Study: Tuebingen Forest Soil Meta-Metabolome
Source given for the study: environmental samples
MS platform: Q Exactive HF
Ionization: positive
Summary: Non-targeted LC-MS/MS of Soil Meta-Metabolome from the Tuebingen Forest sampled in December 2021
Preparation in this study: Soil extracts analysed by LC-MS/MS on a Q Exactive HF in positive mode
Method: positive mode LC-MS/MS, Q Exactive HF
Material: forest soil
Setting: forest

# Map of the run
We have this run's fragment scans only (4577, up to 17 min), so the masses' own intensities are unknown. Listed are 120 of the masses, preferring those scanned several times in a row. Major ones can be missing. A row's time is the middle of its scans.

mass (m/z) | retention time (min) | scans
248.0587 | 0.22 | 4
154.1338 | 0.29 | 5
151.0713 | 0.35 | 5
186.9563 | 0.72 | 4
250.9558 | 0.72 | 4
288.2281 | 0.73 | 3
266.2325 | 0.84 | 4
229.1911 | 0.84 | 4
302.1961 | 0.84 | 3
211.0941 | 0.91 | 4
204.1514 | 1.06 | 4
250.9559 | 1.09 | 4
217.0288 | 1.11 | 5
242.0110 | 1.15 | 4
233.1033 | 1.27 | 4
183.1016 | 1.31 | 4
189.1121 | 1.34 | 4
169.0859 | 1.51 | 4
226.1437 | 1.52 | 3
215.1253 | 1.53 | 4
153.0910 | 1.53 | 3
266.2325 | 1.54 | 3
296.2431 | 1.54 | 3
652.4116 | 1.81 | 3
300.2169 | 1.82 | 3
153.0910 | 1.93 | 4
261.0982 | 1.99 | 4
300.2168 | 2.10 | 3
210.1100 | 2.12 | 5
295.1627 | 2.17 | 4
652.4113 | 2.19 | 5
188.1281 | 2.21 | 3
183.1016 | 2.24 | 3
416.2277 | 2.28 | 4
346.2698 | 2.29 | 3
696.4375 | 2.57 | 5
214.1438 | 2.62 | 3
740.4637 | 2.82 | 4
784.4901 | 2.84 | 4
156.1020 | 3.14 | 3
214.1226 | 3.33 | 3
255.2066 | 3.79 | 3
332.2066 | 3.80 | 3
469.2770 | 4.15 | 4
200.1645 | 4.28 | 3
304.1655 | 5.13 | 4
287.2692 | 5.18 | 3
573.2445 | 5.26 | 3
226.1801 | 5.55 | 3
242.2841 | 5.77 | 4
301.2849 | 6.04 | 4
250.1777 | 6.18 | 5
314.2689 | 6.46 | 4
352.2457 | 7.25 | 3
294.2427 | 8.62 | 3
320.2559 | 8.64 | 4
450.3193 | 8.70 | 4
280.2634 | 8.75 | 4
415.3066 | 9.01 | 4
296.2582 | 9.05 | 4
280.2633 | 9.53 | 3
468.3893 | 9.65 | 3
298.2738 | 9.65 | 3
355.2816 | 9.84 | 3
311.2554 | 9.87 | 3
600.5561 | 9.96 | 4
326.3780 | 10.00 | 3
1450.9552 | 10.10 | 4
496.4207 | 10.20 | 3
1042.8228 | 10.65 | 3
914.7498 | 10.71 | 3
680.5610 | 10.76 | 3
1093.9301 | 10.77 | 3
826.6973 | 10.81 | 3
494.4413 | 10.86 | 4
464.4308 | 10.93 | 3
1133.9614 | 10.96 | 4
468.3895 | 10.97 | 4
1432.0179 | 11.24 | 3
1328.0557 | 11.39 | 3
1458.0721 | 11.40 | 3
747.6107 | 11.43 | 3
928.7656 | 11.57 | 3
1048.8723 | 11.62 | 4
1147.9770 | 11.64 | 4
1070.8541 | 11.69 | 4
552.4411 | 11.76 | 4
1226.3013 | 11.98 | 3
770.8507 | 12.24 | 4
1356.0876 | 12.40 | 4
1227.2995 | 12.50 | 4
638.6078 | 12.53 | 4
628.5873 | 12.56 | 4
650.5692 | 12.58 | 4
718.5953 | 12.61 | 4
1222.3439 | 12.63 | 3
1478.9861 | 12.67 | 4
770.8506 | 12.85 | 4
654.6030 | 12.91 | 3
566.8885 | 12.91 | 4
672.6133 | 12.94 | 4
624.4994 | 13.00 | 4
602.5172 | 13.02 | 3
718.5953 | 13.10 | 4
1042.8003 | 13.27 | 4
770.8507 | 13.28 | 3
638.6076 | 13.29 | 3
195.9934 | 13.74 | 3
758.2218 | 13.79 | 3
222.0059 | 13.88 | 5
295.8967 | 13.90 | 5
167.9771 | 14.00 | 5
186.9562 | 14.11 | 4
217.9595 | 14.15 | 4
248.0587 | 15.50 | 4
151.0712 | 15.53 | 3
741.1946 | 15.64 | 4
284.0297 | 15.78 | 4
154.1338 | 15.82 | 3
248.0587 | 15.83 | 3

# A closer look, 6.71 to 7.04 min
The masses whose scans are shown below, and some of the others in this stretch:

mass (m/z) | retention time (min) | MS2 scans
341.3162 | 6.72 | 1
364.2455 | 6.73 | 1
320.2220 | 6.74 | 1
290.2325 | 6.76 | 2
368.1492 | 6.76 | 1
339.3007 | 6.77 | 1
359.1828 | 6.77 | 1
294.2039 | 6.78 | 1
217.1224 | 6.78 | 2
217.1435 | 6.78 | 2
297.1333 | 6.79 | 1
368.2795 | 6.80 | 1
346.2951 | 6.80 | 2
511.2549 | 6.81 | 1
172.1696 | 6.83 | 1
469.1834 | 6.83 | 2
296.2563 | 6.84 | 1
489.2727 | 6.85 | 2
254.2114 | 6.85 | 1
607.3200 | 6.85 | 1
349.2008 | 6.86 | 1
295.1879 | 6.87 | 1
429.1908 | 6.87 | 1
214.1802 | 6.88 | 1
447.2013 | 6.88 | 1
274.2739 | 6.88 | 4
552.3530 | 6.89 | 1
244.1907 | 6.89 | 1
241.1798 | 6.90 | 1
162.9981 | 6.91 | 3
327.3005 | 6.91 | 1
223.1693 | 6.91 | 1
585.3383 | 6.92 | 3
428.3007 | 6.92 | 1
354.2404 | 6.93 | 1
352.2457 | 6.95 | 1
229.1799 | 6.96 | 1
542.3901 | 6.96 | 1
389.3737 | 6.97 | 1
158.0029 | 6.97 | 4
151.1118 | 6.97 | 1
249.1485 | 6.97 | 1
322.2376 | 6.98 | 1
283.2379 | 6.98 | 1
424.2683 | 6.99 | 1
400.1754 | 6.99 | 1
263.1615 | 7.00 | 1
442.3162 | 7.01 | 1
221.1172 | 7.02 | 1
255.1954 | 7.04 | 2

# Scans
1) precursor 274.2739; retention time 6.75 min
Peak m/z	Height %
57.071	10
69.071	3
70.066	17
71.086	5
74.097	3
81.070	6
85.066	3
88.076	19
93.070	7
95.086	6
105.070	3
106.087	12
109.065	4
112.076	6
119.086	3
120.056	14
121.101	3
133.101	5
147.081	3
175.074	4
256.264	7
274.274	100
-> Composition C16H36NO2+; not identified further.
Peaks:
- 57.071 C4H9+
- 69.071 C5H9+
- 71.086 C5H11+
- 81.070 C6H9+
- 85.066 C5H9O+
- 93.070 C7H9+
- 95.086 C7H11+
- 121.101 C9H13+
- 256.264 C16H34NO+ loss of H2O
- 274.274 precursor

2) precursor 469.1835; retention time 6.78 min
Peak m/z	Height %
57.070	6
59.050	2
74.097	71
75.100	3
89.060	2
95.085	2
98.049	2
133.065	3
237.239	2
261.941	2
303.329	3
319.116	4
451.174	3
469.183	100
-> By mass alone: 74.097 C4H12N+, 57.070 C4H9+.

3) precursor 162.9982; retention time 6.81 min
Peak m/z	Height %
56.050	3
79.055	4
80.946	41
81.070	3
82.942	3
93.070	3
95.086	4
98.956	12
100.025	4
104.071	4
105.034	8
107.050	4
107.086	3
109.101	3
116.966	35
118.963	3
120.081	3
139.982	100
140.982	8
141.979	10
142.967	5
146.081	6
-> Likely inorganic or metal-containing ion.

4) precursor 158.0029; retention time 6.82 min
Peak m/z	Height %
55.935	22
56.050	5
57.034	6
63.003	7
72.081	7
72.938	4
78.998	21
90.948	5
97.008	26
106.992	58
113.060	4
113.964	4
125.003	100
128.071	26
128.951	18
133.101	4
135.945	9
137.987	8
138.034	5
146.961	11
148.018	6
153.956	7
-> No confident match or formula.

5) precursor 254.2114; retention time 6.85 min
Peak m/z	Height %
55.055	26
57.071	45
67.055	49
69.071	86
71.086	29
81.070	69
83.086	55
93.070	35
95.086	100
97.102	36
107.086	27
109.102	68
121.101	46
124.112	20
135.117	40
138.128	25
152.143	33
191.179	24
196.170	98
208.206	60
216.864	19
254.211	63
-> Composition C15H28NO2+; not identified further.
Peaks:
- 55.055 C4H7+
- 57.071 C4H9+
- 67.055 C5H7+
- 69.071 C5H9+
- 71.086 C5H11+
- 81.070 C6H9+
- 83.086 C6H11+
- 93.070 C7H9+
- 95.086 C7H11+
- 97.102 C7H13+
- 107.086 C8H11+
- 109.102 C8H13+
- 121.101 C9H13+
- 124.112 C8H14N+
- 135.117 C10H15+
- 138.128 C9H16N+
- 152.143 C10H18N+
- 191.179 C14H23+ loss of CH5NO2
- 196.170 C12H22NO+ loss of C3H6O
- 208.206 C14H26N+ loss of CH2O2
- 254.211 precursor

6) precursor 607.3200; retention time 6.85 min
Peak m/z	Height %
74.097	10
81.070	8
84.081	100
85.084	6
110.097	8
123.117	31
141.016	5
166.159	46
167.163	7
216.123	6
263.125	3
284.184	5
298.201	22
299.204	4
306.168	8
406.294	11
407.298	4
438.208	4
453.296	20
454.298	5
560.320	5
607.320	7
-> By mass alone: 166.159 C11H20N+, 123.117 C9H15+, 110.097 C7H12N+, 84.081 C5H10N+, 81.070 C6H9+, 74.097 C4H12N+. Possible markers: 84.081 (lysine or pipecolate immonium).

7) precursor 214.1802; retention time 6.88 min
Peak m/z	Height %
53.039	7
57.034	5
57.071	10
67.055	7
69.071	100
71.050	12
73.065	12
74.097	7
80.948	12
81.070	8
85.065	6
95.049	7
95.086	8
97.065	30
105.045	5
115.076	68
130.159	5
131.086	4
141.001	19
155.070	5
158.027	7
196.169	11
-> Composition C12H24NO2+; not identified further.
Peaks:
- 53.039 C4H5+
- 57.034 C3H5O+
- 57.071 C4H9+
- 67.055 C5H7+
- 69.071 C5H9+
- 71.050 C4H7O+
- 73.065 C4H9O+
- 81.070 C6H9+
- 85.065 C5H9O+
- 95.049 C6H7O+
- 95.086 C7H11+
- 97.065 C6H9O+
- 115.076 C6H11O2+ loss of C6H13N
- 196.169 C12H22NO+ loss of H2O

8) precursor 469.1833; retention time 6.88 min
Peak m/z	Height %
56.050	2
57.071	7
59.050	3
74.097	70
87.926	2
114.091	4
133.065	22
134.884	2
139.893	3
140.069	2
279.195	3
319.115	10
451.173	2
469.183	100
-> Best ion formula, uncertain: C21H34KO9+. This ion alone may not settle the call.

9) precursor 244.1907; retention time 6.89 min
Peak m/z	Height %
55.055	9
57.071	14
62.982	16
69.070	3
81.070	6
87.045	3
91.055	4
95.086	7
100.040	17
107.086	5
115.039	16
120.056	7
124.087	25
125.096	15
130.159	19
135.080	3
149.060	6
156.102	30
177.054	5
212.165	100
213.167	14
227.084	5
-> C13H26NO3+; most likely C13H25NO3 as [M+H]+. No structure assigned. Class: Fatty Acyls.
Peaks:
- 55.055 C4H7+
- 57.071 C4H9+
- 81.070 C6H9+
- 95.086 C7H11+
- 100.040 C4H6NO2+
- 107.086 C8H11+
- 115.039 C5H7O3+
- 125.096 C8H13O+
- 130.159 C8H20N+
- 156.102 C8H14NO2+ loss of C5H12O
- 212.165 C12H22NO2+ loss of CH4O

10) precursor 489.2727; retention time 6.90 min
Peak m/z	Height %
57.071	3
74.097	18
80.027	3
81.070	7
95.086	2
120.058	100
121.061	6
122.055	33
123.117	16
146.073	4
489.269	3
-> By mass alone: 123.117 C9H15+, 81.070 C6H9+, 74.097 C4H12N+.

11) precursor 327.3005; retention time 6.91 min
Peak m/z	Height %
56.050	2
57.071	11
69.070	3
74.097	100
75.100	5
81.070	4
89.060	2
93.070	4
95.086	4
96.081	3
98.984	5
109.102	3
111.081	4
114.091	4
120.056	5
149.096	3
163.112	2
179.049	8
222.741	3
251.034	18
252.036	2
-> Composition C19H39N2O2+; not identified further.
Peaks:
- 57.071 C4H9+
- 74.097 C4H12N+
- 93.070 C7H9+
- 95.086 C7H11+
- 111.081 C7H11O+

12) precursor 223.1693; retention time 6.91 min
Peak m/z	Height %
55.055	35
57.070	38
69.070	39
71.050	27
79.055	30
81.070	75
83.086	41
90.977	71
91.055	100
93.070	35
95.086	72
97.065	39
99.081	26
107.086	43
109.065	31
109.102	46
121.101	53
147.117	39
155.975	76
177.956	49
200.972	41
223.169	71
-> Composition C14H23O2+; not identified further.
Peaks:
- 55.055 C4H7+
- 57.070 C4H9+
- 69.070 C5H9+
- 71.050 C4H7O+
- 79.055 C6H7+
- 81.070 C6H9+
- 83.086 C6H11+
- 91.055 C7H7+
- 93.070 C7H9+
- 95.086 C7H11+
- 97.065 C6H9O+
- 99.081 C6H11O+
- 107.086 C8H11+
- 109.065 C7H9O+
- 109.102 C8H13+
- 121.101 C9H13+
- 147.117 C11H15+ loss of C3H8O2
- 223.169 precursor

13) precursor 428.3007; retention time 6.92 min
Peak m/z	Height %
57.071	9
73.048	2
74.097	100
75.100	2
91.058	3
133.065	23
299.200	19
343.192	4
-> Best ion formula, uncertain: C23H42NO6+.
Peaks:
- 57.071 C4H9+
- 74.097 C4H12N+
- 133.065 C9H9O+

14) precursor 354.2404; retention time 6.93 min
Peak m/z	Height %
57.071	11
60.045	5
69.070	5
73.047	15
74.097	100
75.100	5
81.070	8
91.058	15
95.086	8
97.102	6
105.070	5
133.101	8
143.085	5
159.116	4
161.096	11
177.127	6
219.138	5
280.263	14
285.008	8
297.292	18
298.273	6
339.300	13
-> Formula candidates: C16H37NO5P+ 0.42. By mass alone: 161.096 C11H13O+, 97.102 C7H13+, 95.086 C7H11+, 81.070 C6H9+, 74.097 C4H12N+.

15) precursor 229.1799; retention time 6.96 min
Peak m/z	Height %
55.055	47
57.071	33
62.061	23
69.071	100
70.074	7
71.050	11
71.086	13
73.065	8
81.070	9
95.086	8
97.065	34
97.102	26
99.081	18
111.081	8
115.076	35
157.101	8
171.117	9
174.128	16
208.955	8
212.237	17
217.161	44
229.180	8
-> Composition C13H25O3+; not identified further.
Peaks:
- 55.055 C4H7+
- 57.071 C4H9+
- 69.071 C5H9+
- 71.050 C4H7O+
- 71.086 C5H11+
- 73.065 C4H9O+
- 81.070 C6H9+
- 95.086 C7H11+
- 97.065 C6H9O+
- 97.102 C7H13+
- 99.081 C6H11O+
- 111.081 C7H11O+
- 115.076 C6H11O2+
- 229.180 precursor

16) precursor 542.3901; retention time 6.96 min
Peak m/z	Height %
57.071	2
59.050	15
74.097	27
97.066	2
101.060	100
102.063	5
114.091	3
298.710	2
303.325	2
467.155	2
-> Formula candidates: C26H56NO10+ 0.49. By mass alone: 101.060 C5H9O2+, 74.097 C4H12N+.

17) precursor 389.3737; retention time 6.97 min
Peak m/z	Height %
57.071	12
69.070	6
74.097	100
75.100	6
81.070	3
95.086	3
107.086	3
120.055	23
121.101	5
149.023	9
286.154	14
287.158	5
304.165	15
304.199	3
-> Formula candidates: C22H49N2O3+ 0.41. By mass alone: 74.097 C4H12N+, 69.070 C5H9+, 57.071 C4H9+.

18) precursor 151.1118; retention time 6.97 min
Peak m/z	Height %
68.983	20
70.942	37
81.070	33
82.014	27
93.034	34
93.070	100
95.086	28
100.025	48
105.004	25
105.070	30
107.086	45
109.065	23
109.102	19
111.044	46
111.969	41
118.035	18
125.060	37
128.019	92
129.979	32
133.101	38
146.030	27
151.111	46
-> Best ion formula, uncertain: C10H15O+. Possibly formed in the source.

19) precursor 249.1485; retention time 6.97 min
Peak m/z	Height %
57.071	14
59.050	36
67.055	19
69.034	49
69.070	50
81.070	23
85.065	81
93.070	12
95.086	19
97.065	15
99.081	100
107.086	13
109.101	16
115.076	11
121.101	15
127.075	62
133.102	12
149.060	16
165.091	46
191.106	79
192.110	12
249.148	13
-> C15H21O3+; most likely C15H20O3 as [M+H]+. No structure assigned.
Peaks:
- 57.071 C4H9+
- 59.050 C3H7O+
- 67.055 C5H7+
- 69.034 C4H5O+
- 69.070 C5H9+
- 81.070 C6H9+
- 85.065 C5H9O+
- 93.070 C7H9+
- 95.086 C7H11+
- 97.065 C6H9O+
- 99.081 C6H11O+
- 107.086 C8H11+
- 109.101 C8H13+
- 115.076 C6H11O2+
- 121.101 C9H13+
- 127.075 C7H11O2+
- 133.102 C10H13+
- 149.060 C9H9O2+
- 165.091 C10H13O2+ loss of C5H8O
- 191.106 C12H15O2+ loss of C3H6O
- 249.148 precursor
Possible structures for C15H20O3 [M+H]+ (probability):
- Heliannuol B, Cc1cc2c(cc1O)C(C)C=CC(C(C)(C)O)O2 (6%)
- Atractylenolide III, C=C1CCCC2(C)CC3(O)OC(=O)C(C)=C3CC12 (4%)
- something else (90%)

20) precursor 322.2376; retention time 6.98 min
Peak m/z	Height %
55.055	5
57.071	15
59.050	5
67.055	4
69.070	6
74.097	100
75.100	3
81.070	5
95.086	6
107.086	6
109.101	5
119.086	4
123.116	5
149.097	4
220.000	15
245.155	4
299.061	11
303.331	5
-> Composition C19H32NO3+; not identified further.
Peaks:
- 55.055 C4H7+
- 57.071 C4H9+
- 59.050 C3H7O+
- 69.070 C5H9+
- 74.097 C4H12N+
- 81.070 C6H9+
- 95.086 C7H11+
- 107.086 C8H11+
- 109.101 C8H13+
- 119.086 C9H11+
- 123.116 C9H15+
- 245.155 C16H21O2+

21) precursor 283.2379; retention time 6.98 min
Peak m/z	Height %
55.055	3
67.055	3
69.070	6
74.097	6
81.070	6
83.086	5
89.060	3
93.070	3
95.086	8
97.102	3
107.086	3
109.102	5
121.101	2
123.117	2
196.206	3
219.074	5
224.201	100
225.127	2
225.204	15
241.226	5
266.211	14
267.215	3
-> C16H31N2O2+; most likely C16H30N2O2 as [M+H]+. No structure assigned.
Peaks:
- 69.070 C5H9+
- 74.097 C4H12N+
- 81.070 C6H9+
- 83.086 C6H11+
- 95.086 C7H11+
- 109.102 C8H13+
- 224.201 C14H26NO+ loss of C2H5NO

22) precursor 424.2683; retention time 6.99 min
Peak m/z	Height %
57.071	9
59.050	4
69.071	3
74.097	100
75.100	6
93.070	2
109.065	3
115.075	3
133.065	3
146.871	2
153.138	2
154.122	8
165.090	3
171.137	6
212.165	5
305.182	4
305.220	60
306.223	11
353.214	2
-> Formula candidates: C23H38NO6+ 0.26. By mass alone: 74.097 C4H12N+.

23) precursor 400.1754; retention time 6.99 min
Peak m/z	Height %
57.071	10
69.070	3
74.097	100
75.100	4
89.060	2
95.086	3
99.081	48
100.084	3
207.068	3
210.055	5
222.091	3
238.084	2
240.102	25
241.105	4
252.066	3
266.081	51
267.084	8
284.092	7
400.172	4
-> By mass alone: 99.081 C6H11O+, 74.097 C4H12N+.

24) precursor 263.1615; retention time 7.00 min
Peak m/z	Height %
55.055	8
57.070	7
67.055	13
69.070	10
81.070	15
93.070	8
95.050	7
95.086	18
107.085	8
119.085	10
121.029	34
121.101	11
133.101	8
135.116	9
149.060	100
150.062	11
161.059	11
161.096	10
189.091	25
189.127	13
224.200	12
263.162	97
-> Composition C14H24NaO3+; not identified further. This ion alone may not settle the call.

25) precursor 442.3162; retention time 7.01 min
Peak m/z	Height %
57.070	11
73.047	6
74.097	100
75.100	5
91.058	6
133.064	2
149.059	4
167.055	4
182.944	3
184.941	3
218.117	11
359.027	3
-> Composition C24H44NO6+; not identified further. This ion alone may not settle the call.
Peaks:
- 57.070 C4H9+
- 74.097 C4H12N+

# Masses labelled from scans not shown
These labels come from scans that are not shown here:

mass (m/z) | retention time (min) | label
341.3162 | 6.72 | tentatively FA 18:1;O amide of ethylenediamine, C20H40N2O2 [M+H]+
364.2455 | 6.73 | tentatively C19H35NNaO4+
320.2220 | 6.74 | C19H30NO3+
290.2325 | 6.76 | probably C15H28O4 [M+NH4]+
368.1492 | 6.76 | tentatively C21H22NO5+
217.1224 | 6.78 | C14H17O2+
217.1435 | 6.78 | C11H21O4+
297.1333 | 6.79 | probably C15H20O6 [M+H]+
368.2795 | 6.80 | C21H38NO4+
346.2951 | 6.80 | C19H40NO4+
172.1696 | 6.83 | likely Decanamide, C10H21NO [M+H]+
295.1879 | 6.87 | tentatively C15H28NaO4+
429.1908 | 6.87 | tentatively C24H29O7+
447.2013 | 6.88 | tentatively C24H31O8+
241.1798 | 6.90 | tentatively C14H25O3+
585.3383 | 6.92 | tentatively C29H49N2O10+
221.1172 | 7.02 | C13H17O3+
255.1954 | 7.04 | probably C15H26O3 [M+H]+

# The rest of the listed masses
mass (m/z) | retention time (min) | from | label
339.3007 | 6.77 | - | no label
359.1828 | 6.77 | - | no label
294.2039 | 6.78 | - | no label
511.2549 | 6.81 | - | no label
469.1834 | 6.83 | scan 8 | tentatively C21H34KO9+
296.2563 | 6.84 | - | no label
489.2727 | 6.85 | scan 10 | no label
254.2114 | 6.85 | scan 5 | C15H28NO2+
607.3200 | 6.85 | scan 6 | no label
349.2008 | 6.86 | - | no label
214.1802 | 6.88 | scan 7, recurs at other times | C12H24NO2+ (perhaps background, or a peak's tail)
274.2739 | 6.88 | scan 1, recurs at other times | C16H36NO2+ (perhaps background, or a peak's tail)
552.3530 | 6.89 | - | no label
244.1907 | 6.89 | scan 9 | probably C13H25NO3 [M+H]+
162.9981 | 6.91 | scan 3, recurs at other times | probably an inorganic or metal-containing ion (perhaps background, or a peak's tail)
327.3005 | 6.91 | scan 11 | C19H39N2O2+
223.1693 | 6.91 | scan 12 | C14H23O2+
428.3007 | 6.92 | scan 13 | tentatively C23H42NO6+
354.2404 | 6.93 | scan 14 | no label
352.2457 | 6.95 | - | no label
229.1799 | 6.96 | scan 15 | C13H25O3+
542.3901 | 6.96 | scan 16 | no label
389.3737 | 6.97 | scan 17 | no label
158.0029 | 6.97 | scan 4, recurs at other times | no label (perhaps background, or a peak's tail)
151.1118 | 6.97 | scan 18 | tentatively C10H15O+
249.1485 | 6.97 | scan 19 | probably C15H20O3 [M+H]+
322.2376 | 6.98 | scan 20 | C19H32NO3+
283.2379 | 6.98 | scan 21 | probably C16H30N2O2 [M+H]+
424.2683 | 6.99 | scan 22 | no label
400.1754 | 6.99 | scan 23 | no label
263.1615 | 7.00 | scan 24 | probably C14H24NaO3+
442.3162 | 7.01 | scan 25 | probably C24H44NO6+